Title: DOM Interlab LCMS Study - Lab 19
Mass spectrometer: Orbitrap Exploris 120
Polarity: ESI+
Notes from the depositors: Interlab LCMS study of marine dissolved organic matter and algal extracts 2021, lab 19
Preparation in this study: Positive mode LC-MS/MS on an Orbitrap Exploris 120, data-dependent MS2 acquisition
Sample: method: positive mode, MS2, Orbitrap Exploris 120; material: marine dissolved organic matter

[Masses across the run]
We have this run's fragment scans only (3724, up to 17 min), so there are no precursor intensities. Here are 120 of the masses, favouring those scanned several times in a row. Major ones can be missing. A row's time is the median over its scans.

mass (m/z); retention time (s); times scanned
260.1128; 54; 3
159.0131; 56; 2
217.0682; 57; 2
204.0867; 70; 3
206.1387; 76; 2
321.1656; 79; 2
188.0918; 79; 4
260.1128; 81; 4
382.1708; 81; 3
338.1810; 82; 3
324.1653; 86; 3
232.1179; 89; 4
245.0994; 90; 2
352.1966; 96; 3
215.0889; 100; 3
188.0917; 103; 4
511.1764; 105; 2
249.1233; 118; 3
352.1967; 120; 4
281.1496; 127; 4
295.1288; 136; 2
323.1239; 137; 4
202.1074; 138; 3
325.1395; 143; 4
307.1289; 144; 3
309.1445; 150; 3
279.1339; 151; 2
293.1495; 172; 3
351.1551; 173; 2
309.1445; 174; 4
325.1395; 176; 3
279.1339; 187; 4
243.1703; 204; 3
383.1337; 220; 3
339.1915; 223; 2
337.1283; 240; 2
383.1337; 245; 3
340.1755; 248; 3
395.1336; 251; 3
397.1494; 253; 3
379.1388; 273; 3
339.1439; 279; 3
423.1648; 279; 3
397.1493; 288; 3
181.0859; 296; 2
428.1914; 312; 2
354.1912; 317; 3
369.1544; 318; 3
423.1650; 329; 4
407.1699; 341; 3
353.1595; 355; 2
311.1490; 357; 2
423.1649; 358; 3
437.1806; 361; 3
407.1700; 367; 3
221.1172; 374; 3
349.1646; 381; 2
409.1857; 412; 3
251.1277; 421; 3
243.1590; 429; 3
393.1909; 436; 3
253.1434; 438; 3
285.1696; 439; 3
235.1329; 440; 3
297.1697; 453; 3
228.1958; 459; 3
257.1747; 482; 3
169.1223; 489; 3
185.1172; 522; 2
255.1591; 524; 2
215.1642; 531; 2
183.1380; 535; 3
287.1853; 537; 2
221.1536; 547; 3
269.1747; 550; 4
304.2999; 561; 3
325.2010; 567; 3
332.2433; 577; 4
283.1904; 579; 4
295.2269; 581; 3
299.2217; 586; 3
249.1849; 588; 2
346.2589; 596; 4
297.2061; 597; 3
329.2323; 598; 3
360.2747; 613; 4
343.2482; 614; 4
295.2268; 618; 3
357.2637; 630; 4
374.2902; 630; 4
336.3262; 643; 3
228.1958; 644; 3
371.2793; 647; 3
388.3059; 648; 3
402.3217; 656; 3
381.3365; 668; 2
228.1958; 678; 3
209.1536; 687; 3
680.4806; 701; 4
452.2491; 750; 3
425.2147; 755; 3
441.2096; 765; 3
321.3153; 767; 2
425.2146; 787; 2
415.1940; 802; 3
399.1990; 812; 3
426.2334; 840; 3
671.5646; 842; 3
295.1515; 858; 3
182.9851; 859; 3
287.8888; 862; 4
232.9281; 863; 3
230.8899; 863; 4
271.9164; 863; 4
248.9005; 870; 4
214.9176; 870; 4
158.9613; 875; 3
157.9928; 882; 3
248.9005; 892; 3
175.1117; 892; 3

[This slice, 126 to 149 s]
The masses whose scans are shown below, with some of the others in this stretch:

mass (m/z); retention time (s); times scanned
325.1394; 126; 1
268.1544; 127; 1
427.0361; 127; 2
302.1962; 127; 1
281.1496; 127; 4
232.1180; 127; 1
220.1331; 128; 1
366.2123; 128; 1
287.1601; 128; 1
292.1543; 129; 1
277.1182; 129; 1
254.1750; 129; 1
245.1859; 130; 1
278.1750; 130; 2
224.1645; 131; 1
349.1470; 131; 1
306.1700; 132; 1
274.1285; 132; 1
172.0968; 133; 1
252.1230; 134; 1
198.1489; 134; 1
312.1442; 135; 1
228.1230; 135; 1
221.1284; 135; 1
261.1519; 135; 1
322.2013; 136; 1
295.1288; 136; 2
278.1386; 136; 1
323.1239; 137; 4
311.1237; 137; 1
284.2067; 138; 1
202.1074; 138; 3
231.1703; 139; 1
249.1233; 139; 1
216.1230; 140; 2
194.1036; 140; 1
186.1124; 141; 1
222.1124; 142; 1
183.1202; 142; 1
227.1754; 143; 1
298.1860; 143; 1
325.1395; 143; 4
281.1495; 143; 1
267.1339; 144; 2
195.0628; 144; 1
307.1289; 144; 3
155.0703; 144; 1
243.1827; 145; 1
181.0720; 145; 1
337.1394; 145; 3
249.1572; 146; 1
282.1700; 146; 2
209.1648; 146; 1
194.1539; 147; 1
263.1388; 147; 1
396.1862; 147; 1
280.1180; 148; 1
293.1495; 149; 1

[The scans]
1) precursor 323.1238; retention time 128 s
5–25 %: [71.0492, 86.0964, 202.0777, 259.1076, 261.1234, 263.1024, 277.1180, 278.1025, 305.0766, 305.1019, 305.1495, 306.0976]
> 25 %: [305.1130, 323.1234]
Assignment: Best ion formula, uncertain: C15H19N2O6+. Confidence 0.88.
Assigned peaks:
  m/z 323.1234 C15H19N2O6+ (precursor)
  m/z 306.0976 C15H16NO6+ (NH3 lost)
  m/z 305.1130 C15H17N2O5+ (H2O lost)
  m/z 278.1025 C14H16NO5+ (CH3NO lost)
  m/z 277.1180 C14H17N2O4+ (CH2O2 lost)
  m/z 263.1024 C13H15N2O4+ (C2H4O2 lost)
  m/z 261.1234 C14H17N2O3+ (CH2O3 lost)
  m/z 259.1076 C14H15N2O3+ (CH2O2 + H2O lost)
  m/z 86.0964 C5H12N+
  m/z 71.0492 C4H7O+

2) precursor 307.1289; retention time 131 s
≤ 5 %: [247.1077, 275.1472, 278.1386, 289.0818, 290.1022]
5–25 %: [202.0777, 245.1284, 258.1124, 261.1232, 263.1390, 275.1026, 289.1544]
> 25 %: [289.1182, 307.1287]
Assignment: C15H19N2O5+; most likely C15H18N2O5 as [M+H]+. No structure assigned. Confidence 0.77.
Assigned peaks:
  m/z 307.1287 C15H19N2O5+ (precursor)
  m/z 290.1022 C15H16NO5+ (NH3 lost)
  m/z 289.1182 C15H17N2O4+ (H2O lost)
  m/z 275.1026 C14H15N2O4+ (CH4O lost)
  m/z 263.1390 C14H19N2O3+ (CO2 lost)
  m/z 261.1232 C14H17N2O3+ (CH2O2 lost)
  m/z 247.1077 C13H15N2O3+ (C2H4O2 lost)
  m/z 245.1284 C14H17N2O2+ (CH2O3 lost)

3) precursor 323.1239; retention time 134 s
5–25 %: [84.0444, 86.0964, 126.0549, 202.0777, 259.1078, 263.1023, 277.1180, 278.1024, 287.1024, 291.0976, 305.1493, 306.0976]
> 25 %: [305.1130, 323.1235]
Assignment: Best ion formula, uncertain: C15H19N2O6+. Confidence 0.88.
Assigned peaks:
  m/z 323.1235 C15H19N2O6+ (precursor)
  m/z 306.0976 C15H16NO6+ (NH3 lost)
  m/z 305.1130 C15H17N2O5+ (H2O lost)
  m/z 291.0976 C14H15N2O5+ (CH4O lost)
  m/z 287.1024 C15H15N2O4+ (2 H2O lost)
  m/z 278.1024 C14H16NO5+ (CH3NO lost)
  m/z 277.1180 C14H17N2O4+ (CH2O2 lost)
  m/z 263.1023 C13H15N2O4+ (C2H4O2 lost)
  m/z 259.1078 C14H15N2O3+ (CH2O2 + H2O lost)
  m/z 126.0549 C6H8NO2+
  m/z 86.0964 C5H12N+
  m/z 84.0444 C4H6NO+

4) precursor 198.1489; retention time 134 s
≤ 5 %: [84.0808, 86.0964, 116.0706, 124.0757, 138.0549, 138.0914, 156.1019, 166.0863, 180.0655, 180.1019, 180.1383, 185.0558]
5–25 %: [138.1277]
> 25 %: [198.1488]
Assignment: The ion is C11H20NO2+. Confidence 0.99.
Assigned peaks:
  m/z 198.1488 C11H20NO2+ (precursor)
  m/z 180.1383 C11H18NO+ (H2O lost)
  m/z 156.1019 C8H14NO2+ (C3H6 lost)
  m/z 138.1277 C9H16N+ (C2H4O2 lost)
  m/z 138.0914 C8H12NO+ (C3H8O lost)
  m/z 124.0757 C7H10NO+ (C4H10O lost)
  m/z 116.0706 C5H10NO2+ (C6H10 lost)
  m/z 86.0964 C5H12N+
  m/z 84.0808 C5H10N+

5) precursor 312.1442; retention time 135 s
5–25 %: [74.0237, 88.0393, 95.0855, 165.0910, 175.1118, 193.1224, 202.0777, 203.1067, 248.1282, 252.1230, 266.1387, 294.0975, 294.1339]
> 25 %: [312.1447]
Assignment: C15H22NO6+; most likely C15H21NO6 as [M+H]+. No structure assigned. Confidence 0.94.
Assigned peaks:
  m/z 312.1447 C15H22NO6+ (precursor)
  m/z 294.1339 C15H20NO5+ (H2O lost)
  m/z 266.1387 C14H20NO4+ (CH2O2 lost)
  m/z 252.1230 C13H18NO4+ (C2H4O2 lost)
  m/z 248.1282 C14H18NO3+ (CH2O2 + H2O lost)
  m/z 203.1067 C13H15O2+
  m/z 193.1224 C12H17O2+
  m/z 175.1118 C12H15O+
  m/z 165.0910 C10H13O2+
  m/z 95.0855 C7H11+
  m/z 88.0393 C3H6NO2+
  m/z 74.0237 C2H4NO2+
Ranked candidates for C15H21NO6 [M+H]+:
  Domoic acid, CC(=CC=CC(C)C(=O)O)C1CNC(C(=O)O)C1CC(=O)O 28%
  not listed 72%

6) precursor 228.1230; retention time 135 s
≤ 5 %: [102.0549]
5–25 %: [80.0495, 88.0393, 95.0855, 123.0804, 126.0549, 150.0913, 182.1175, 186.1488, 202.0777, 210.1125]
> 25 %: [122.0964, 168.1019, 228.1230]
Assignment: C11H18NO4+; most likely C11H17NO4 as [M+H]+. No structure assigned. Confidence 0.71. Class: Carboxylic acids and derivatives.
Assigned peaks:
  m/z 228.1230 C11H18NO4+ (precursor)
  m/z 210.1125 C11H16NO3+ (H2O lost)
  m/z 182.1175 C10H16NO2+ (CH2O2 lost)
  m/z 168.1019 C9H14NO2+ (C2H4O2 lost)
  m/z 150.0913 C9H12NO+ (C2H6O3 lost)
  m/z 126.0549 C6H8NO2+
  m/z 122.0964 C8H12N+
  m/z 102.0549 C4H8NO2+
  m/z 95.0855 C7H11+
  m/z 88.0393 C3H6NO2+
  m/z 80.0495 C5H6N+

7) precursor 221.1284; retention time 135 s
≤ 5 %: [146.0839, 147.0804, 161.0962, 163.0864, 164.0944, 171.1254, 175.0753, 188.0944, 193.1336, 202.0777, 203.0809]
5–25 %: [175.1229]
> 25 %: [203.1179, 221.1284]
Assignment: The ion is C12H17N2O2+. Confidence 0.99.
Assigned peaks:
  m/z 221.1284 C12H17N2O2+ (precursor)
  m/z 203.1179 C12H15N2O+ (H2O lost)
  m/z 193.1336 C11H17N2O+ (CO lost)
  m/z 175.1229 C11H15N2+ (CH2O2 lost)
  m/z 175.0753 C11H11O2+ (CH6N2 lost)

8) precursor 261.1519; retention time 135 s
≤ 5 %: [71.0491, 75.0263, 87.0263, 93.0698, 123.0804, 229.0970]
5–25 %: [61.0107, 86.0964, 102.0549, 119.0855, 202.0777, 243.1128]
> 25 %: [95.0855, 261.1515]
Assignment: Low-mass fragments fit 95.0855 C7H11+, 71.0491 C4H7O+.

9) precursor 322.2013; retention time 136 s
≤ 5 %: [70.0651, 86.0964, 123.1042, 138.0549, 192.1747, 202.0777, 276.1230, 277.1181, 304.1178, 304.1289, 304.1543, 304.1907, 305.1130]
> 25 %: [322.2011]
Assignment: The ion is C18H28NO4+.

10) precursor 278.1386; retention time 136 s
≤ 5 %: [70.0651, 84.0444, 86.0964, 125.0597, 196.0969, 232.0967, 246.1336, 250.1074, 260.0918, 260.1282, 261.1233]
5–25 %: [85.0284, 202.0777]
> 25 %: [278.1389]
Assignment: Best ion formula, uncertain: C15H20NO4+. Confidence 0.84.
Assigned peaks:
  m/z 278.1389 C15H20NO4+ (precursor)
  m/z 260.1282 C15H18NO3+ (H2O lost)
  m/z 250.1074 C13H16NO4+ (C2H4 lost)
  m/z 232.0967 C13H14NO3+ (C2H6O lost)
  m/z 196.0969 C10H14NO3+ (C5H6O lost)
  m/z 125.0597 C7H9O2+
  m/z 86.0964 C5H12N+
  m/z 85.0284 C4H5O2+
  m/z 84.0444 C4H6NO+
  m/z 70.0651 C4H8N+

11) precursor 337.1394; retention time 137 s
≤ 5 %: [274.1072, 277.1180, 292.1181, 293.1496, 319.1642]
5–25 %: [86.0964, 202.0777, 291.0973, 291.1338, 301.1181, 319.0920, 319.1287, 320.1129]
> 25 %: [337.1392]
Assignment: The ion is C16H21N2O6+. Confidence 0.99.
Assigned peaks:
  m/z 337.1392 C16H21N2O6+ (precursor)
  m/z 320.1129 C16H18NO6+ (NH3 lost)
  m/z 319.1287 C16H19N2O5+ (H2O lost)
  m/z 301.1181 C16H17N2O4+ (2 H2O lost)
  m/z 293.1496 C15H21N2O4+ (CO2 lost)
  m/z 292.1181 C15H18NO5+ (CH3NO lost)
  m/z 291.1338 C15H19N2O4+ (CH2O2 lost)
  m/z 291.0973 C14H15N2O5+ (C2H6O lost)
  m/z 277.1180 C14H17N2O4+ (C2H4O2 lost)
  m/z 274.1072 C15H16NO4+ (CH5NO2 lost)
  m/z 86.0964 C5H12N+

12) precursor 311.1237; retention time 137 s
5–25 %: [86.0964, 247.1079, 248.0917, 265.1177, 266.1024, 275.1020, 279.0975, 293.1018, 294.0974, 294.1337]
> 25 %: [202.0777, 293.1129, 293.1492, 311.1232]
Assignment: C14H19N2O6+; most likely C14H18N2O6 as [M+H]+. No structure assigned. Confidence 0.84.
Assigned peaks:
  m/z 311.1232 C14H19N2O6+ (precursor)
  m/z 294.0974 C14H16NO6+ (NH3 lost)
  m/z 293.1129 C14H17N2O5+ (H2O lost)
  m/z 279.0975 C13H15N2O5+ (CH4O lost)
  m/z 275.1020 C14H15N2O4+ (2 H2O lost)
  m/z 266.1024 C13H16NO5+ (CH3NO lost)
  m/z 265.1177 C13H17N2O4+ (CH2O2 lost)
  m/z 248.0917 C13H14NO4+ (CH5NO2 lost)
  m/z 247.1079 C13H15N2O3+ (CH2O2 + H2O lost)
  m/z 86.0964 C5H12N+
Ranked candidates for C14H18N2O6 [M+H]+:
  NC(=O)CCC(NC(Cc1ccc(O)cc1)C(=O)O)C(=O)O 32%
  O=C(O)CCCCN=CC=C1C=C(C(=O)O)NC(C(=O)O)C1 11%
  Glutamyltyrosine, NC(CCC(=O)NC(Cc1ccc(O)cc1)C(=O)O)C(=O)O 5%
  Valine-betaxanthin, CC(C)C(N=CC=C1C=C(C(=O)O)NC(C(=O)O)C1)C(=O)O 4%
  not listed 48%

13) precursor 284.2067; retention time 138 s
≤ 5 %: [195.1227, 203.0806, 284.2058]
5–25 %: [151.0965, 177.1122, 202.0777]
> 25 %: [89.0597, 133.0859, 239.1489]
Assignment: [M+NH4]+ of C12H26O6; best candidate, uncertain: 3,6,9,12,15-Pentaoxaheptadecan-1-ol, CCOCCOCCOCCOCCOCCO. Confidence 0.54.
Assigned peaks:
  m/z 284.2058 C12H30NO6+ (precursor)
  m/z 239.1489 C10H23O6+ (C2H7N lost)
  m/z 195.1227 C8H19O5+ (C4H11NO lost)
  m/z 151.0965 C6H15O4+
  m/z 133.0859 C6H13O3+
  m/z 89.0597 C4H9O2+
Ranked candidates for C12H26O6 [M+NH4]+:
  3,6,9,12,15-Pentaoxaheptadecan-1-ol, CCOCCOCCOCCOCCOCCO 54%
  not listed 46%

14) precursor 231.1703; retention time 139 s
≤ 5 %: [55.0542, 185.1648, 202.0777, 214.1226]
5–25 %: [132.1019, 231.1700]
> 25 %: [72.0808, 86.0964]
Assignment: C11H23N2O3+; most likely C11H22N2O3 as [M+H]+. No structure assigned. Confidence 0.99.
Assigned peaks:
  m/z 231.1700 C11H23N2O3+ (precursor)
  m/z 132.1019 C6H14NO2+ (C5H9NO lost)
  m/z 86.0964 C5H12N+
  m/z 72.0808 C4H10N+
Ranked candidates for C11H22N2O3 [M+H]+:
  Valylleucine, CC(C)CC(NC(=O)C(N)C(C)C)C(=O)O 8%
  ValylIsoleucine, CCC(C)C(NC(=O)C(N)C(C)C)C(=O)O 5%
  not listed 87%

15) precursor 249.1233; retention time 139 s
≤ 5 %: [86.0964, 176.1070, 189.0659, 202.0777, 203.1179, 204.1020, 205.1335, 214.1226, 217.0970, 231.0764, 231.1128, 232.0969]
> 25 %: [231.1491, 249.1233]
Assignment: The ion is C13H17N2O3+. A better scan would help confirm this.

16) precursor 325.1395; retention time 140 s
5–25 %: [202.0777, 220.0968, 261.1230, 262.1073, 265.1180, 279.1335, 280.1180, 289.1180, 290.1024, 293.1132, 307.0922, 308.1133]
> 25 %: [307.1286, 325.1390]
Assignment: The ion is C15H21N2O6+. A better scan would help confirm this. Confidence 0.96.
Assigned peaks:
  m/z 325.1390 C15H21N2O6+ (precursor)
  m/z 308.1133 C15H18NO6+ (NH3 lost)
  m/z 307.1286 C15H19N2O5+ (H2O lost)
  m/z 293.1132 C14H17N2O5+ (CH4O lost)
  m/z 290.1024 C15H16NO5+ (H2O + NH3 lost)
  m/z 289.1180 C15H17N2O4+ (2 H2O lost)
  m/z 280.1180 C14H18NO5+ (CH3NO lost)
  m/z 279.1335 C14H19N2O4+ (CH2O2 lost)
  m/z 265.1180 C13H17N2O4+ (C2H4O2 lost)
  m/z 262.1073 C14H16NO4+ (CH5NO2 lost)
  m/z 261.1230 C14H17N2O3+ (CH2O2 + H2O lost)
  m/z 220.0968 C12H14NO3+

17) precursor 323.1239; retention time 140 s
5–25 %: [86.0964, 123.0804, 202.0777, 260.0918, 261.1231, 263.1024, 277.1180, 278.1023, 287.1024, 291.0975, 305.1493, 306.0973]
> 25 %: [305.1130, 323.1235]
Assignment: Best ion formula, uncertain: C15H19N2O6+. Confidence 0.88.
Assigned peaks:
  m/z 323.1235 C15H19N2O6+ (precursor)
  m/z 306.0973 C15H16NO6+ (NH3 lost)
  m/z 305.1130 C15H17N2O5+ (H2O lost)
  m/z 291.0975 C14H15N2O5+ (CH4O lost)
  m/z 287.1024 C15H15N2O4+ (2 H2O lost)
  m/z 278.1023 C14H16NO5+ (CH3NO lost)
  m/z 277.1180 C14H17N2O4+ (CH2O2 lost)
  m/z 263.1024 C13H15N2O4+ (C2H4O2 lost)
  m/z 261.1231 C14H17N2O3+ (CH2O3 lost)
  m/z 260.0918 C14H14NO4+ (CH5NO2 lost)
  m/z 86.0964 C5H12N+

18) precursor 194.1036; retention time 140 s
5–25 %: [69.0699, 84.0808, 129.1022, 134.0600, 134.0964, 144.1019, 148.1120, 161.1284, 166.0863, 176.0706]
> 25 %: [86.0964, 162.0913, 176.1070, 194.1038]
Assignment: Best ion formula, uncertain: C8H12N5O+. The call may need more than this one scan.

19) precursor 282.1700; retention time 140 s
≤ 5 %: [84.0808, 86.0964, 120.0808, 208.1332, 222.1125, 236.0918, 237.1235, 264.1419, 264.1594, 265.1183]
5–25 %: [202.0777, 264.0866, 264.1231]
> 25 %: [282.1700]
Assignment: Best ion formula, uncertain: C15H24NO4+. A better scan would help confirm this.

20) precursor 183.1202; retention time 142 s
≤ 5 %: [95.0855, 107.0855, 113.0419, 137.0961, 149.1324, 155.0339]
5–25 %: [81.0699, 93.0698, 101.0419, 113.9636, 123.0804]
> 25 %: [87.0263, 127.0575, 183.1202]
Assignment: Best ion formula, uncertain: C11H19S+. Confidence 0.76.
Assigned peaks:
  m/z 183.1202 C11H19S+ (precursor)
  m/z 149.1324 C11H17+ (H2S lost)
  m/z 127.0575 C7H11S+ (C4H8 lost)
  m/z 113.0419 C6H9S+ (C5H10 lost)
  m/z 107.0855 C8H11+ (C3H8S lost)
  m/z 101.0419 C5H9S+ (C6H10 lost)
  m/z 95.0855 C7H11+ (C4H8S lost)
  m/z 93.0698 C7H9+ (C4H10S lost)
  m/z 87.0263 C4H7S+ (C7H12 lost)
  m/z 81.0699 C6H9+

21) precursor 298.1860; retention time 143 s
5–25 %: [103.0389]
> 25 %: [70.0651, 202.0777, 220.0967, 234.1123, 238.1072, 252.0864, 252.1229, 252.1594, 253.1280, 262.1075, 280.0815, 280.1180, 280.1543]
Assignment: The ion is C12H28NO7+. A better scan would help confirm this.

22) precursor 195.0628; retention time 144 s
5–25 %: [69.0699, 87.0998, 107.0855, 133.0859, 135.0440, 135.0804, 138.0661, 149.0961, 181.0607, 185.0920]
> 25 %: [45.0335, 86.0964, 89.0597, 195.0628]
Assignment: Low-mass fragments fit 138.0661 C6H8N3O+, 89.0597 C4H9O2+, 69.0699 C5H9+, 45.0335 C2H5O+.

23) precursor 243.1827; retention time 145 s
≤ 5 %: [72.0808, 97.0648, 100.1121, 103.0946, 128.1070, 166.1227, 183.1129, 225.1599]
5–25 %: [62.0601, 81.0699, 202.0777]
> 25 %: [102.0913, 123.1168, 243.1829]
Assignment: Low-mass fragments fit 123.1168 C9H15+, 102.0913 C5H12NO+, 81.0699 C6H9+, 62.0601 C2H8NO+.

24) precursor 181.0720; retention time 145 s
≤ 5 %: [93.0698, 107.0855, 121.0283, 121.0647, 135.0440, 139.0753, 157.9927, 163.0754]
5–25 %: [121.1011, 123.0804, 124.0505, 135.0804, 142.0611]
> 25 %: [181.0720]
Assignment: C7H9N4O2+; most likely C7H8N4O2 as [M+H]+. No structure assigned.

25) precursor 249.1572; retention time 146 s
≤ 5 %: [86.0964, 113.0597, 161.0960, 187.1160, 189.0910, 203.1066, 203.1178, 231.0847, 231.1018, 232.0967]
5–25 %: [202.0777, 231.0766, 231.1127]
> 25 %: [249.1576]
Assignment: The ion is C12H22N2NaO2+. Another ion of the same compound would help confirm this.

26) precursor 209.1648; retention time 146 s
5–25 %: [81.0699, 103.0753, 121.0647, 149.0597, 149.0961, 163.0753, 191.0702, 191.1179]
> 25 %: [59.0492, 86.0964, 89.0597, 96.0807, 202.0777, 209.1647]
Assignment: Best ion formula, uncertain: C12H21N2O+.

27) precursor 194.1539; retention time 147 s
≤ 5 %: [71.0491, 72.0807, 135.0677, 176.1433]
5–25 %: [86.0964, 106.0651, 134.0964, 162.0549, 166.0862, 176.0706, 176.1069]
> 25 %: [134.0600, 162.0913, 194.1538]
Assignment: C12H20NO+; most likely C12H19NO as [M+H]+. No structure assigned.

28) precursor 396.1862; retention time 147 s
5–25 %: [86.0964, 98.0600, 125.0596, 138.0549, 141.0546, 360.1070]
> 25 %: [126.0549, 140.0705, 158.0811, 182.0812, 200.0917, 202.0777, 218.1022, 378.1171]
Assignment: C16H30NO10+; most likely C16H29NO10 as [M+H]+. No structure assigned. Confidence 0.82.
Assigned peaks:
  m/z 218.1022 C9H16NO5+
  m/z 200.0917 C9H14NO4+
  m/z 182.0812 C9H12NO3+
  m/z 158.0811 C7H12NO3+
  m/z 141.0546 C7H9O3+
  m/z 140.0705 C7H10NO2+
  m/z 138.0549 C7H8NO2+
  m/z 126.0549 C6H8NO2+
  m/z 125.0596 C7H9O2+
  m/z 98.0600 C5H8NO+
  m/z 86.0964 C5H12N+

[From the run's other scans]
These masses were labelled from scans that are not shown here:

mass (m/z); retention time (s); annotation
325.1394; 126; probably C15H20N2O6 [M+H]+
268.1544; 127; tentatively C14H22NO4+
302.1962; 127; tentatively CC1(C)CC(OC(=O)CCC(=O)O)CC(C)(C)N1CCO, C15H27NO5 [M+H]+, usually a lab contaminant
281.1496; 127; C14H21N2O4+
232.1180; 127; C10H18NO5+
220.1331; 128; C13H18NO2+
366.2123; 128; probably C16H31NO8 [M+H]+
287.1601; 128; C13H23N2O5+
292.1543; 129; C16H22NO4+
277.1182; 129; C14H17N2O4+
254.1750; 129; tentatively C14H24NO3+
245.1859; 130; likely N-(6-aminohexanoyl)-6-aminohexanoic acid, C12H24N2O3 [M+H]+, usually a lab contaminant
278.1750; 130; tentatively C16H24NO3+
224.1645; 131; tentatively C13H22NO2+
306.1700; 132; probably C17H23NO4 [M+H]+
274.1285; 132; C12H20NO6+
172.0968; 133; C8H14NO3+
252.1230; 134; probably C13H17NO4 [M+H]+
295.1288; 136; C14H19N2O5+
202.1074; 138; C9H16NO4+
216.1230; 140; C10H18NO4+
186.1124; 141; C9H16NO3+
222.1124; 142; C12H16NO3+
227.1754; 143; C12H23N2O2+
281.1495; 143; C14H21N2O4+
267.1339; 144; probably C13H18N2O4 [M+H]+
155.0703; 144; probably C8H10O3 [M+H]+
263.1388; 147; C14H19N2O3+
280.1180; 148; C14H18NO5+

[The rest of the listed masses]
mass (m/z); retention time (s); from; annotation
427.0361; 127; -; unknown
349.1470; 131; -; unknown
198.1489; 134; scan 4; C11H20NO2+
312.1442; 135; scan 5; probably C15H21NO6 [M+H]+
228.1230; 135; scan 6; probably C11H17NO4 [M+H]+
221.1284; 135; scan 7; C12H17N2O2+
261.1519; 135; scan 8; unknown
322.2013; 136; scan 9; probably C18H28NO4+
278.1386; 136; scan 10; tentatively C15H20NO4+
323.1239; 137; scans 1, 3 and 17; tentatively C15H19N2O6+
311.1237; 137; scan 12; probably C14H18N2O6 [M+H]+
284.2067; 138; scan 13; tentatively 3,6,9,12,15-Pentaoxaheptadecan-1-ol, C12H26O6 [M+NH4]+, usually a lab contaminant
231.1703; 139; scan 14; probably C11H22N2O3 [M+H]+
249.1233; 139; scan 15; probably C13H17N2O3+
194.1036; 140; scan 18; tentatively C8H12N5O+
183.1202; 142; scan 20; tentatively C11H19S+
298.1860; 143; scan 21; probably C12H28NO7+
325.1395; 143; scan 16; probably C15H21N2O6+
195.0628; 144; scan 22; unknown
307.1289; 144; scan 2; probably C15H18N2O5 [M+H]+
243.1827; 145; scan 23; unknown
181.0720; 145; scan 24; probably C7H8N4O2 [M+H]+
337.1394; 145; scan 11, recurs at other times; C16H21N2O6+ (perhaps background, or a peak's tail)
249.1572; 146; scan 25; probably C12H22N2NaO2+
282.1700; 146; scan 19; tentatively C15H24NO4+
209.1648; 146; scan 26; tentatively C12H21N2O+
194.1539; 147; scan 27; probably C12H19NO [M+H]+
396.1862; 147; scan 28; probably C16H29NO10 [M+H]+
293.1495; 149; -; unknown